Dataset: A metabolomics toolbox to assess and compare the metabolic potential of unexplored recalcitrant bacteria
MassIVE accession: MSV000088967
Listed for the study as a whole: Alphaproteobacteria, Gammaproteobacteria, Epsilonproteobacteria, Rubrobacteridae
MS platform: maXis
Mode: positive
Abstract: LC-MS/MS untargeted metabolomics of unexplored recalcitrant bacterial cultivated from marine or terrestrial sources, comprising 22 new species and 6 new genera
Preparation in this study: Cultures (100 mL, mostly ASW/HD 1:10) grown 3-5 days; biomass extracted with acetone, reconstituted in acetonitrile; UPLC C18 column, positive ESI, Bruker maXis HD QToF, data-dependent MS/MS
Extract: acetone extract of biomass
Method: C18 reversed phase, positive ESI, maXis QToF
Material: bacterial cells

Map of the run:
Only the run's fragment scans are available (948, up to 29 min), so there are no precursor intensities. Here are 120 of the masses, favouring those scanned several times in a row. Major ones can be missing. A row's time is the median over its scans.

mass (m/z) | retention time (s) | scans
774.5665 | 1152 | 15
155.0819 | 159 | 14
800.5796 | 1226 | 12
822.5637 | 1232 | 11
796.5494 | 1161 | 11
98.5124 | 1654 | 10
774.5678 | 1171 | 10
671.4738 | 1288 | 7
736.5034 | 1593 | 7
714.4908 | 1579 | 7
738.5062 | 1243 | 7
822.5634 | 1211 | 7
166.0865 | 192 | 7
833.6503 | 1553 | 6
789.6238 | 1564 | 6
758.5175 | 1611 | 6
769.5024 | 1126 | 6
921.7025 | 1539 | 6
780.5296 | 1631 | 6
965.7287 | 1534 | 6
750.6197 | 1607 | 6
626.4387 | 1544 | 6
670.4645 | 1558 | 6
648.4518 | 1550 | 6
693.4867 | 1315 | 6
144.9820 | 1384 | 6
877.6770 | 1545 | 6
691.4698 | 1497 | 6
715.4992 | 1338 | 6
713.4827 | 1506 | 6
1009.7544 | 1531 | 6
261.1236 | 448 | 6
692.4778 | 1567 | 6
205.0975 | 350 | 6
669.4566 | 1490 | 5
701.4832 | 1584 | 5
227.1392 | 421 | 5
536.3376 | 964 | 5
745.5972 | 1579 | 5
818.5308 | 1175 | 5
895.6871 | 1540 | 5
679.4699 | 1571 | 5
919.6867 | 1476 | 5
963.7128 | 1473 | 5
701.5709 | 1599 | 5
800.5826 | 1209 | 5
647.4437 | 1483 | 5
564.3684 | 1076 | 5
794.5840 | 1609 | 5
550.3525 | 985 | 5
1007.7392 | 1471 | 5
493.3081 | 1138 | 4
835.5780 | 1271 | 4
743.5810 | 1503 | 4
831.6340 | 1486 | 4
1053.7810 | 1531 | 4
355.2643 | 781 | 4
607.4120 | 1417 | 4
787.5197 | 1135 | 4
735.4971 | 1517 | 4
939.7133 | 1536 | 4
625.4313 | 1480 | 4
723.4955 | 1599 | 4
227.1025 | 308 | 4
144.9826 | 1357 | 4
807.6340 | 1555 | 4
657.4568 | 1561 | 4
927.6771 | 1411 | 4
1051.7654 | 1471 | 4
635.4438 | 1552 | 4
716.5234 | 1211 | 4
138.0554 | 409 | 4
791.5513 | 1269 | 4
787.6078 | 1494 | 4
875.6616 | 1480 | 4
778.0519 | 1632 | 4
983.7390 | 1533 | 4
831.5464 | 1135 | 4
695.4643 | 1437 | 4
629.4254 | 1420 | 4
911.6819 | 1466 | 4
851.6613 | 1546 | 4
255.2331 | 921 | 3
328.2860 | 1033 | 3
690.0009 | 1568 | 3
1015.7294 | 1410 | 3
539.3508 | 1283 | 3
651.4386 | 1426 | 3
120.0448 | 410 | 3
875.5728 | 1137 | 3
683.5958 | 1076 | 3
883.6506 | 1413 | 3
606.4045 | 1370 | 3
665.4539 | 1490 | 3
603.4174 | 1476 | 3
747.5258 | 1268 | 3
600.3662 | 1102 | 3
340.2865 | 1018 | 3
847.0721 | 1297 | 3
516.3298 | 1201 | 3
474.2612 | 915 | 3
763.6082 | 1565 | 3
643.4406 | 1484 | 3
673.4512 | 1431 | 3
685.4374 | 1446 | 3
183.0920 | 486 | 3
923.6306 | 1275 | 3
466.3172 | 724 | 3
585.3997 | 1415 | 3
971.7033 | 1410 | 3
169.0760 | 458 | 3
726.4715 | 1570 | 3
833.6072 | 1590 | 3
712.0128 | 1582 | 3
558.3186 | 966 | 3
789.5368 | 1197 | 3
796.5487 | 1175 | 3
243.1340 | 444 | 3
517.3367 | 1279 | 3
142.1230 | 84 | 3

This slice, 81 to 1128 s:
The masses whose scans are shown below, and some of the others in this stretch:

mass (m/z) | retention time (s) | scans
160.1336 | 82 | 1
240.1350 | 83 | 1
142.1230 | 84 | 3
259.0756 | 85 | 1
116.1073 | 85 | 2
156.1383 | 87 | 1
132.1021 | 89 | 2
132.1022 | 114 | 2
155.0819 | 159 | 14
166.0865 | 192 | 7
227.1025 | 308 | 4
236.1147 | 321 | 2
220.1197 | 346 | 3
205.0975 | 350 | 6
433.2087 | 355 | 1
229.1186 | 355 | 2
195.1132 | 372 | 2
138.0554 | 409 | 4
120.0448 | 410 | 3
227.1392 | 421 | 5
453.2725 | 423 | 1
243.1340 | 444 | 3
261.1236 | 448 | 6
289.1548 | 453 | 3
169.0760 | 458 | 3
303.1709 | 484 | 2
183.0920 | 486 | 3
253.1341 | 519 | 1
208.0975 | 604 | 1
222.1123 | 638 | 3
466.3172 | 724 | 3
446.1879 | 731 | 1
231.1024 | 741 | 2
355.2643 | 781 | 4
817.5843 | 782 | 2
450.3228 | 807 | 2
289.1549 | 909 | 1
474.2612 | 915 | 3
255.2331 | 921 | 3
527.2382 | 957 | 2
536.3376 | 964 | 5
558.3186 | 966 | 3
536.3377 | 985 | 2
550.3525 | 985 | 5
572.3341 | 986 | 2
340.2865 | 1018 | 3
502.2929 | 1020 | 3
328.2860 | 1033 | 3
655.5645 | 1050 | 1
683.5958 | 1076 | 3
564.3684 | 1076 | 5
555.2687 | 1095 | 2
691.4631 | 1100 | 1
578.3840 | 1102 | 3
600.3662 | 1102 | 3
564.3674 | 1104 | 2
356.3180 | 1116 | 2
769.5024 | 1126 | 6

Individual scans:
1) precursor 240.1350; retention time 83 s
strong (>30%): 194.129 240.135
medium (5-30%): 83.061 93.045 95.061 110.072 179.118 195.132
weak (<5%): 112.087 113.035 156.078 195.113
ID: C11H18N3O3+; most likely C11H17N3O3 as [M+H]+. No structure assigned. Confidence 0.97.
Assigned peaks: 240.135 = C11H18N3O3+ (precursor); 194.129 = C10H16N3O+; 179.118 = C10H15N2O+; 156.078 = C6H10N3O2+; 113.035 = C4H5N2O2+; 110.072 = C5H8N3+; 95.061 = C5H7N2+; 93.045 = C5H5N2+; 83.061 = C4H7N2+

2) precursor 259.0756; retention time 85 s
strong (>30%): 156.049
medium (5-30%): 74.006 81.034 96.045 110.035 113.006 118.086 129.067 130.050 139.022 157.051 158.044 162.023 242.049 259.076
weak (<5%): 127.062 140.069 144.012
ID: C10H15N2O4S+; most likely C10H14N2O4S as [M+H]+. No structure assigned. Confidence 0.93. Likely class: Carboxylic acids and derivatives.
Assigned peaks: 259.076 = C10H15N2O4S+ (precursor); 242.049 = C10H12NO4S+; 162.023 = C5H8NO3S+; 158.044 = C6H8NO4+; 156.049 = C7H10NOS+; 144.012 = C5H6NO2S+; 139.022 = C7H7OS+; 130.050 = C5H8NO3+; 129.067 = C5H9N2O2+; 118.086 = C5H12NO2+; 113.006 = C5H5OS+; 96.045 = C5H6NO+; 81.034 = C5H5O+; 74.006 = C2H4NS+
Candidates for C10H14N2O4S [M+H]+, with the chance of each: O=C(O)CNC(=O)C1CSC(C2CC=CO2)N1 (in silico) 12%; CC12CCC(=O)N1C(C(=O)NCC(=O)O)CS2 4%; none of these 84%

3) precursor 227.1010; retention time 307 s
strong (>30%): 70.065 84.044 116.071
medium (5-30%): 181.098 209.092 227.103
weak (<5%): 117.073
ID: [M+H]+ of PyroGlu-Pro (C10H14N2O4); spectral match. O=C1CCC(C(=O)N2CCCC2C(=O)O)N1 No standard was run, so an isomer is possible. Belongs to Organic acids and derivatives > Carboxylic acids and derivatives.
Assigned peaks: 227.103 = C10H15N2O4+ (precursor); 209.092 = C10H13N2O3+; 181.098 = C9H13N2O2+; 116.071 = C5H10NO2+; 84.044 = C4H6NO+ (*C1CCC(=O)N1); 70.065 = C4H8N+ pyrrolinium (proline/pyrrolidine immonium)

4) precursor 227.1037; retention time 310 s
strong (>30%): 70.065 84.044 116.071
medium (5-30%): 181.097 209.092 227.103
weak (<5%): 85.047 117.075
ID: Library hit: PyroGlu-Pro; C10H14N2O4; [M+H]+; C1(C(=O)O)CCCN1C(=O)C1CCC(=O)N1.
Assigned peaks: 227.103 = C10H15N2O4+ (precursor); 209.092 = C10H13N2O3+; 181.097 = C9H13N2O2+; 116.071 = C5H10NO2+; 84.044 = C4H6NO+ (*C1CCC(=O)N1); 70.065 = C4H8N+ pyrrolinium (proline/pyrrolidine immonium)

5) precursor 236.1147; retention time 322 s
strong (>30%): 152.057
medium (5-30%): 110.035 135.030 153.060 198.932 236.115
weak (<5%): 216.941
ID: C10H14N5O2+; most likely C10H13N5O2 as [M+H]+. No structure assigned. Confidence 0.99. Likely class: Imidazopyrimidines.
Assigned peaks: 236.115 = C10H14N5O2+ (precursor); 152.057 = C5H6N5O+; 135.030 = C5H3N4O+; 110.035 = C4H4N3O+
Candidates for C10H13N5O2 [M+H]+, with the chance of each: 3-methyl-N-(6-oxo-1,7-dihydropurin-2-yl)butanamide, CC(C)CC(=O)Nc1nc2nc[nH]c2c(=O)[nH]1 18%; N-(6-oxo-1,7-dihydropurin-2-yl)pentanamide, CCCCC(=O)Nc1nc2nc[nH]c2c(=O)[nH]1 6%; 6-(tetrahydrofuran-2-ylmethoxy)-9H-purin-2-amine, Nc1nc(OCC2CCCO2)c2nc[nH]c2n1 4%; none of these 72%

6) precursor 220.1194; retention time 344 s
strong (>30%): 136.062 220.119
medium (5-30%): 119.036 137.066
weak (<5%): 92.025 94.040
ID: C10H14N5O+; most likely C10H13N5O as [M+H]+. No structure assigned. Confidence 0.99. Likely class: Imidazopyrimidines.
Assigned peaks: 220.119 = C10H14N5O+ (precursor); 136.062 = C5H6N5+; 119.036 = C5H3N4+; 94.040 = C4H4N3+; 92.025 = C4H2N3+
Candidates for C10H13N5O [M+H]+, with the chance of each: Zeatin, CC(=CCNc1nc[nH]c2ncnc1-2)CO 10%; 3-(6-aminopurin-9-yl)cyclopentan-1-ol, Nc1ncnc2c1ncn2C1CCC(O)C1 5%; none of these 85%

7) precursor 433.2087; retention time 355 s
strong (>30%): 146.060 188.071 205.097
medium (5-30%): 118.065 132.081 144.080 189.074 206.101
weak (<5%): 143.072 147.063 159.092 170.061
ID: C21H29N4O6+; most likely C21H28N4O6 as [M+H]+. No structure assigned. Confidence 0.98.
Assigned peaks: 205.097 = C11H13N2O2+; 188.071 = C11H10NO2+; 159.092 = C10H11N2+; 146.060 = C9H8NO+; 144.080 = C10H10N+; 132.081 = C9H10N+; 118.065 = C8H8N+

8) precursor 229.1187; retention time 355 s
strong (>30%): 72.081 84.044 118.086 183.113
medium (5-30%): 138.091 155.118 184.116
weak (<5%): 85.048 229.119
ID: Composition C10H17N2O4+; not identified further. Confidence 1.00. Likely class: Carboxylic acids and derivatives.
Assigned peaks: 229.119 = C10H17N2O4+ (precursor); 183.113 = C9H15N2O2+; 155.118 = C8H15N2O+; 138.091 = C8H12NO+; 118.086 = C5H12NO2+; 84.044 = C4H6NO+; 72.081 = C4H10N+
Candidates for C10H16N2O4 [M+H]+, with the chance of each: Pyroglutamylvaline, CC(C)C(NC(=O)C1CCC(=O)N1)C(=O)O 29%; 3-(3,6-dioxo-5-propan-2-ylpiperazin-2-yl)propanoic acid, CC(C)C1NC(=O)C(CCC(=O)O)NC1=O 7%; none of these 64%

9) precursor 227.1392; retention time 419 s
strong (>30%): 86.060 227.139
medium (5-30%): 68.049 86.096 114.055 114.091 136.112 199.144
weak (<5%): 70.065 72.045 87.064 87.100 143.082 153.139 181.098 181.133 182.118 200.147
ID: cyclo(L-Leu-L-4-Hyp), C11H18N2O3, [M+H]+, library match (level 2). SMILES CC(C)CC1NC(=O)C2CC(O)CN2C1=O Isomers are not excluded.
Assigned peaks: 227.139 = C11H19N2O3+ (precursor); 199.144 = C10H19N2O2+; 182.118 = C10H16NO2+; 181.133 = C10H17N2O+; 153.139 = C9H17N2+; 143.082 = C6H11N2O2+; 136.112 = C9H14N+; 114.091 = C6H12NO+; 114.055 = C5H8NO2+; 86.096 = C5H12N+; 86.060 = C4H8NO+; 72.045 = C3H6NO+; 70.065 = C4H8N+; 68.049 = C4H6N+

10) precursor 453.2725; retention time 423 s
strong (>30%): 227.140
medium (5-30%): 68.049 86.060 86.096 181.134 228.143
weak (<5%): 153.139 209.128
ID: Elutes with scan 9, and together they fit one molecule, C11H18N2O3, as [M+H]+ there and [2M+H]+ here. So this ion is probably C22H37N4O6+.
Assigned peaks: 227.140 = C11H19N2O3+; 181.134 = C10H17N2O+; 153.139 = C9H17N2+; 86.096 = C5H12N+; 86.060 = C4H8NO+; 68.049 = C4H6N+

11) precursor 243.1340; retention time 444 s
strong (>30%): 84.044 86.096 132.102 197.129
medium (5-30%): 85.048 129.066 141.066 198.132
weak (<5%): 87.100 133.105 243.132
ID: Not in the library, but it fragments like Pyroglutamylvaline (CC(C)C(NC(=O)C1CCC(=O)N1)C(=O)O) offset by +14.0157 = +CH2. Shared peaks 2, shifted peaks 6. Likely C11H18N2O4, observed as [M+H]+. Reads as one more CH2 (methylated form or homolog). The scaffold is a hypothesis.
Assigned peaks: 243.132 = C11H19N2O4+ (precursor); 197.129 = C10H17N2O2+; 132.102 = C6H14NO2+; 129.066 = C5H9N2O2+; 86.096 = C5H12N+; 84.044 = C4H6NO+

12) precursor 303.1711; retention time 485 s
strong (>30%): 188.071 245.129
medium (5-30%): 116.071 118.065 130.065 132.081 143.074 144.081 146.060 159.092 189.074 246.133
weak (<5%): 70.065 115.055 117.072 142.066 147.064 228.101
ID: C17H23N2O3+; most likely C17H22N2O3 as [M+H]+. No structure assigned. Confidence 0.98. Likely class: Carboxylic acids and derivatives.
Assigned peaks: 245.129 = C14H17N2O2+; 188.071 = C11H10NO2+; 159.092 = C10H11N2+; 146.060 = C9H8NO+; 144.081 = C10H10N+; 132.081 = C9H10N+; 130.065 = C9H8N+; 118.065 = C8H8N+; 116.071 = C5H10NO2+; 115.055 = C9H7+

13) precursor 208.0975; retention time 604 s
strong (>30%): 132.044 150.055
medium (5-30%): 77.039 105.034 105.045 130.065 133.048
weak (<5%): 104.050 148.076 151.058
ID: C11H14NO3+; most likely C11H13NO3 as [M+H]+. No structure assigned. Confidence 0.90. Likely class: Benzene and substituted derivatives.
Assigned peaks: 150.055 = C8H8NO2+; 148.076 = C9H10NO+; 132.044 = C8H6NO+; 130.065 = C9H8N+; 105.034 = C7H5O+; 104.050 = C7H6N+; 77.039 = C6H5+
Candidates for C11H13NO3 [M+H]+, with the chance of each: CC(=O)CCNc1ccccc1C(=O)O (in silico) 19%; none of these 81%

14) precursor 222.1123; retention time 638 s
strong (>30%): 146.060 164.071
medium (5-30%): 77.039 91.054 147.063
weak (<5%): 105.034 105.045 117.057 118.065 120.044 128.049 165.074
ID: C12H16NO3+; most likely C12H15NO3 as [M+H]+. No structure assigned. Confidence 0.99.
Assigned peaks: 164.071 = C9H10NO2+; 146.060 = C9H8NO+; 91.054 = C7H7+; 77.039 = C6H5+
Candidates for C12H15NO3 [M+H]+, with the chance of each: CC(=O)CC(C)Nc1ccccc1C(=O)O (in silico) 22%; none of these 78%

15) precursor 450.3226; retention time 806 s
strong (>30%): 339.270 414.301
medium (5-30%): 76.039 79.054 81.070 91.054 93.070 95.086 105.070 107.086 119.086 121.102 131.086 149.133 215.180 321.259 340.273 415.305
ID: Glycoursodeoxycholic acid, CC(CCC(=O)NCC(=O)O)C1CCC2C3C(O)CC4CC(O)CCC4(C)C3CCC12C or a close isomer (C26H43NO5, [M+H]+). Confidence 0.95.
Assigned peaks: 414.301 = C26H40NO3+; 339.270 = C24H35O+; 321.259 = C24H33+; 215.180 = C16H23+; 149.133 = C11H17+; 131.086 = C10H11+; 121.102 = C9H13+; 119.086 = C9H11+; 107.086 = C8H11+; 105.070 = C8H9+; 95.086 = C7H11+; 93.070 = C7H9+; 91.054 = C7H7+; 81.070 = C6H9+; 79.054 = C6H7+; 76.039 = C2H6NO2+

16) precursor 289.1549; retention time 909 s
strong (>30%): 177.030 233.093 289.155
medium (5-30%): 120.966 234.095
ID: C12H27NaO4P+; most likely C12H27O4P as [M+Na]+. No structure assigned. Confidence 0.99. Likely class: Organic phosphoric acids and derivatives.
Assigned peaks: 289.155 = C12H27NaO4P+ (precursor); 233.093 = C8H19NaO4P+; 177.030 = C4H11NaO4P+
Candidates for C12H27O4P [M+Na]+, with the chance of each: Triisobutyl phosphate, CC(C)COP(=O)(OCC(C)C)OCC(C)C 27%; Tributyl phosphate, CCCCOP(=O)(OCCCC)OCCCC 6%; none of these 67%

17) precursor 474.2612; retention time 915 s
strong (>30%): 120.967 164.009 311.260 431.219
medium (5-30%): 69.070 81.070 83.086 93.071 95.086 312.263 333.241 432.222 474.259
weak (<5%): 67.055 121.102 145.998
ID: C21H42NNaO7P+; most likely C21H42NO7P as [M+Na]+. No structure assigned. Confidence 1.00. Likely class: Glycerophospholipids.
Assigned peaks: 474.259 = C21H42NNaO7P+ (precursor); 431.219 = C19H37NaO7P+; 333.241 = C19H34NaO3+; 311.260 = C19H35O3+; 164.009 = C2H8NNaO4P+; 95.086 = C7H11+; 93.071 = C7H9+; 83.086 = C6H11+; 81.070 = C6H9+; 69.070 = C5H9+; 67.055 = C5H7+

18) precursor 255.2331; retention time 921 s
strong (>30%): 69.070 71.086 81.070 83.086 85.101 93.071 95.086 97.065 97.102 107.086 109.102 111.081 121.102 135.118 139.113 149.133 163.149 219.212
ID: Composition C16H31O2+; not identified further. Confidence 1.00. Likely class: Fatty Acyls.
Assigned peaks: 219.212 = C16H27+; 139.113 = C9H15O+; 135.118 = C10H15+; 121.102 = C9H13+; 111.081 = C7H11O+; 109.102 = C8H13+; 107.086 = C8H11+; 97.102 = C7H13+; 97.065 = C6H9O+; 95.086 = C7H11+; 93.071 = C7H9+; 85.101 = C6H13+; 83.086 = C6H11+; 81.070 = C6H9+; 71.086 = C5H11+; 69.070 = C5H9+

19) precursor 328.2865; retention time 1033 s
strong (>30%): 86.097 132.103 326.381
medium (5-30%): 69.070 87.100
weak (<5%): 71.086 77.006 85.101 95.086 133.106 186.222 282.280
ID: C19H38NO3+; most likely C19H37NO3 as [M+H]+. No structure assigned. Confidence 0.98.
Assigned peaks: 186.222 = C12H28N+; 132.103 = C6H14NO2+; 86.097 = C5H12N+; 71.086 = C5H11+; 69.070 = C5H9+
Candidates for C19H37NO3 [M+H]+, with the chance of each: 3-methyl-2-(tridecanoylamino)pentanoic acid, CCCCCCCCCCCCC(=O)NC(C(=O)O)C(C)CC (in silico) 12%; none of these 88%

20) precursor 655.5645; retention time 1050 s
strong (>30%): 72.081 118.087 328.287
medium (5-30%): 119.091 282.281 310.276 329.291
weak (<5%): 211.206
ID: Tentative composition C38H75N2O6+. Confidence 0.50.
Assigned peaks: 328.287 = C19H38NO3+; 310.276 = C19H36NO2+; 282.281 = C18H36NO+; 118.087 = C5H12NO2+; 72.081 = C4H10N+

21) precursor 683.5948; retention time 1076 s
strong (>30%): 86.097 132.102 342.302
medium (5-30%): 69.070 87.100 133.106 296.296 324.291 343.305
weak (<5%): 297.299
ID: Composition C40H79N2O6+; not identified further. Confidence 1.00.
Assigned peaks: 342.302 = C20H40NO3+; 324.291 = C20H38NO2+; 296.296 = C19H38NO+; 132.102 = C6H14NO2+; 86.097 = C5H12N+; 69.070 = C5H9+
Candidates for C20H39NO3 [2M+H]+, with the chance of each: 3-methyl-2-(tetradecanoylamino)pentanoic acid, CCCCCCCCCCCCCC(=O)NC(C(=O)O)C(C)CC 25%; Leu-C14:0, CCCCCCCCCCCCCC(=O)NC(CC(C)C)C(=O)O 7%; 2-(tetradecanoylamino)hexanoic acid, CCCCCCCCCCCCCC(=O)NC(CCCC)C(=O)O 3%; none of these 65%

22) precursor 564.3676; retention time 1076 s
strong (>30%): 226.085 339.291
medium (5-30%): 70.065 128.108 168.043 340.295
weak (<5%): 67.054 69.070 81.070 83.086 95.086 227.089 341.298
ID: Tentative composition C28H55NO8P+. Confidence 0.56.
Assigned peaks: 339.291 = C21H39O3+; 168.043 = C4H11NO4P+; 128.108 = C7H14NO+; 70.065 = C4H8N+; 69.070 = C5H9+

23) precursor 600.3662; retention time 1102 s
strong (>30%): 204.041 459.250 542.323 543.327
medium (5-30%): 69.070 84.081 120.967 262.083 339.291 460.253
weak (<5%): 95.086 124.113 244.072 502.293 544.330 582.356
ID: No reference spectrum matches. Ranked ion formulas (unconfirmed): C33H50N3O7+, score 0.20. Low-mass fragments fit 84.081 C5H10N+, 69.070 C5H9+.

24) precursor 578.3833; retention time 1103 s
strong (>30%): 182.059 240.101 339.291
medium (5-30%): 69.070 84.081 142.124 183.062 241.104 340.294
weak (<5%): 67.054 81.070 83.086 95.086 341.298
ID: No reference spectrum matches. No confident formula. Low-mass fragments fit 84.081 C5H10N+, 69.070 C5H9+.

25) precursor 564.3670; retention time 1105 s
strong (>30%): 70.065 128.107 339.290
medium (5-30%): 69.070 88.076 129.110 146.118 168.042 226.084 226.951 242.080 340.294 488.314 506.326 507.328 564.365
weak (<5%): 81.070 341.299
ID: Tentative composition C28H55NO8P+. Confidence 0.56.
Assigned peaks: 564.365 = C28H55NO8P+ (precursor); 506.326 = C25H49NO7P+; 488.314 = C25H47NO6P+; 339.290 = C21H39O3+; 242.080 = C7H17NO6P+; 226.084 = C7H17NO5P+; 168.042 = C4H11NO4P+; 146.118 = C7H16NO2+; 128.107 = C7H14NO+; 88.076 = C4H10NO+; 81.070 = C6H9+; 70.065 = C4H8N+; 69.070 = C5H9+

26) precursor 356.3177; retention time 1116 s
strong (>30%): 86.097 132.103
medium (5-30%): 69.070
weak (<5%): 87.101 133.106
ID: Tentatively 4-methyl-2-(pentadecanoylamino)pentanoic acid, CCCCCCCCCCCCCCC(=O)NC(CC(C)C)C(=O)O or a related isomer (C21H41NO3, [M+H]+). The candidate was generated in silico. Confidence 0.54. Likely class: Carboxylic acids and derivatives.
Assigned peaks: 132.103 = C6H14NO2+; 86.097 = C5H12N+; 69.070 = C5H9+

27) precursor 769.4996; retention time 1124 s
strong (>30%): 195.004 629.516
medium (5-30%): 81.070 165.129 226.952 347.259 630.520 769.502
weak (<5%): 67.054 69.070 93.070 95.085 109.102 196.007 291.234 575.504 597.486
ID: C40H75NaO10P+; most likely C40H75O10P as [M+Na]+. No structure assigned. Confidence 0.89. Likely class: Glycerophospholipids.
Assigned peaks: 769.502 = C40H75NaO10P+ (precursor); 629.516 = C38H70NaO5+; 195.004 = C3H9NaO6P+; 165.129 = C11H17O+; 95.085 = C7H11+; 81.070 = C6H9+

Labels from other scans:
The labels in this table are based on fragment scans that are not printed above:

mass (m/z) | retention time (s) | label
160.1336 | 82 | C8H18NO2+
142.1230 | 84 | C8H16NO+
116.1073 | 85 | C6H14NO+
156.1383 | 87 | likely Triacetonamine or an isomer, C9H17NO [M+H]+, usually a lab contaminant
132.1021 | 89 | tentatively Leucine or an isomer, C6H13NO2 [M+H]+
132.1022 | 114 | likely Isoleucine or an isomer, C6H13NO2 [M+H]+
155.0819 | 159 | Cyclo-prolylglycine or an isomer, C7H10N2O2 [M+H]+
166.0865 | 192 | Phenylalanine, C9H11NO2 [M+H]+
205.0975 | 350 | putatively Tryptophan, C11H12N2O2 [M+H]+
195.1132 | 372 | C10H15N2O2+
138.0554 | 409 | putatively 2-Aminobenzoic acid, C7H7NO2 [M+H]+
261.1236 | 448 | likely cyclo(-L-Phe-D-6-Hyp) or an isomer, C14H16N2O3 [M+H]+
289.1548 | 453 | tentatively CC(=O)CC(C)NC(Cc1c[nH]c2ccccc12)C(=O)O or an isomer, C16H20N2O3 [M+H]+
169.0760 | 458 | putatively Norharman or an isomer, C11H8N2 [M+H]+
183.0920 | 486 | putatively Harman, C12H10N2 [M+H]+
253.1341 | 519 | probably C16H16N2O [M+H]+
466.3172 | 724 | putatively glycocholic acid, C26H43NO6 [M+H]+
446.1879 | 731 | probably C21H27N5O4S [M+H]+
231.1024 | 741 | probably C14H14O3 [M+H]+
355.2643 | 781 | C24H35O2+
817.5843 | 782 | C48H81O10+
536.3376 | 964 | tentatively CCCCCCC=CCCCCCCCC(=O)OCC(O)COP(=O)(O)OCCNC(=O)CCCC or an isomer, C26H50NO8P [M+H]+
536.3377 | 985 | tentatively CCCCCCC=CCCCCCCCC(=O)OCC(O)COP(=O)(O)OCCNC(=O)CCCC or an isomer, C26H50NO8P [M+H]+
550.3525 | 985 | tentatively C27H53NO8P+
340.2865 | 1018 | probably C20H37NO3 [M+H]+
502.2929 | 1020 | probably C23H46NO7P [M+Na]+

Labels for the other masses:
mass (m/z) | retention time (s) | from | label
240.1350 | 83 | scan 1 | probably C11H17N3O3 [M+H]+
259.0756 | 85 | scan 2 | probably C10H14N2O4S [M+H]+
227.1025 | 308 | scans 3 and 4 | putatively PyroGlu-Pro, C10H14N2O4 [M+H]+
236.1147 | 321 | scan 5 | probably C10H13N5O2 [M+H]+
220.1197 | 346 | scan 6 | probably C10H13N5O [M+H]+
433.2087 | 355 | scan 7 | probably C21H28N4O6 [M+H]+
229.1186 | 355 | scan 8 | C10H17N2O4+
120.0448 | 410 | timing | probably [M+H-H2O]+ of the molecule that gives 138.0554 (putatively 2-Aminobenzoic acid)
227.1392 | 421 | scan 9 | putatively cyclo(L-Leu-L-4-Hyp) or an isomer, C11H18N2O3 [M+H]+
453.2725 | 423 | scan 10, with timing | probably [2M+H]+ of the molecule that gives 227.1392 (putatively cyclo(L-Leu-L-4-Hyp) or an isomer)
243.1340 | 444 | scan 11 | probably C11H18N2O4 [M+H]+
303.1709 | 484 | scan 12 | probably C17H22N2O3 [M+H]+
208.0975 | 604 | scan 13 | probably C11H13NO3 [M+H]+
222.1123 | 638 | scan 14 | probably C12H15NO3 [M+H]+
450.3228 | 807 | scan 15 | Glycoursodeoxycholic acid or an isomer, C26H43NO5 [M+H]+
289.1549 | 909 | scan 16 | probably C12H27O4P [M+Na]+
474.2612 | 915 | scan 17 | probably C21H42NO7P [M+Na]+
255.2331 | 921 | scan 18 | C16H31O2+
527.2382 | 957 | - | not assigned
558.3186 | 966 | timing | probably [M+Na]+ of the molecule that gives 536.3376 (C26H50NO8P)
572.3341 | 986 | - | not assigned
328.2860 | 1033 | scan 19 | probably C19H37NO3 [M+H]+
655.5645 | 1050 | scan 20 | tentatively C38H75N2O6+
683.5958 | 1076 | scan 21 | C40H79N2O6+
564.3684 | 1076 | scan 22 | tentatively C28H55NO8P+
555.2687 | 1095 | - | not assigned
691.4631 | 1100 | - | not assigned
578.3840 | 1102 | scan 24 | not assigned
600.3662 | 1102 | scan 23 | not assigned
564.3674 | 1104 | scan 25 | tentatively C28H55NO8P+
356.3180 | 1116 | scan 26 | tentatively 4-methyl-2-(pentadecanoylamino)pentanoic acid or an isomer, C21H41NO3 [M+H]+
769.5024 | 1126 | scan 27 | probably C40H75O10P [M+Na]+

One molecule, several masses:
- At 409 s, 2 masses probably come from one molecule, putatively 2-Aminobenzoic acid (C7H7NO2): 138.0554 [M+H]+ and 120.0448 [M+H-H2O]+.
- At 421 s, 2 masses probably come from one molecule, putatively cyclo(L-Leu-L-4-Hyp) or an isomer (C11H18N2O3): 227.1392 [M+H]+ and 453.2725 [2M+H]+.
- At 964 s, 2 masses probably come from one molecule, tentatively CCCCCCC=CCCCCCCCC(=O)OCC(O)COP(=O)(O)OCCNC(=O)CCCC or an isomer (C26H50NO8P): 536.3376 [M+H]+ and 558.3186 [M+Na]+.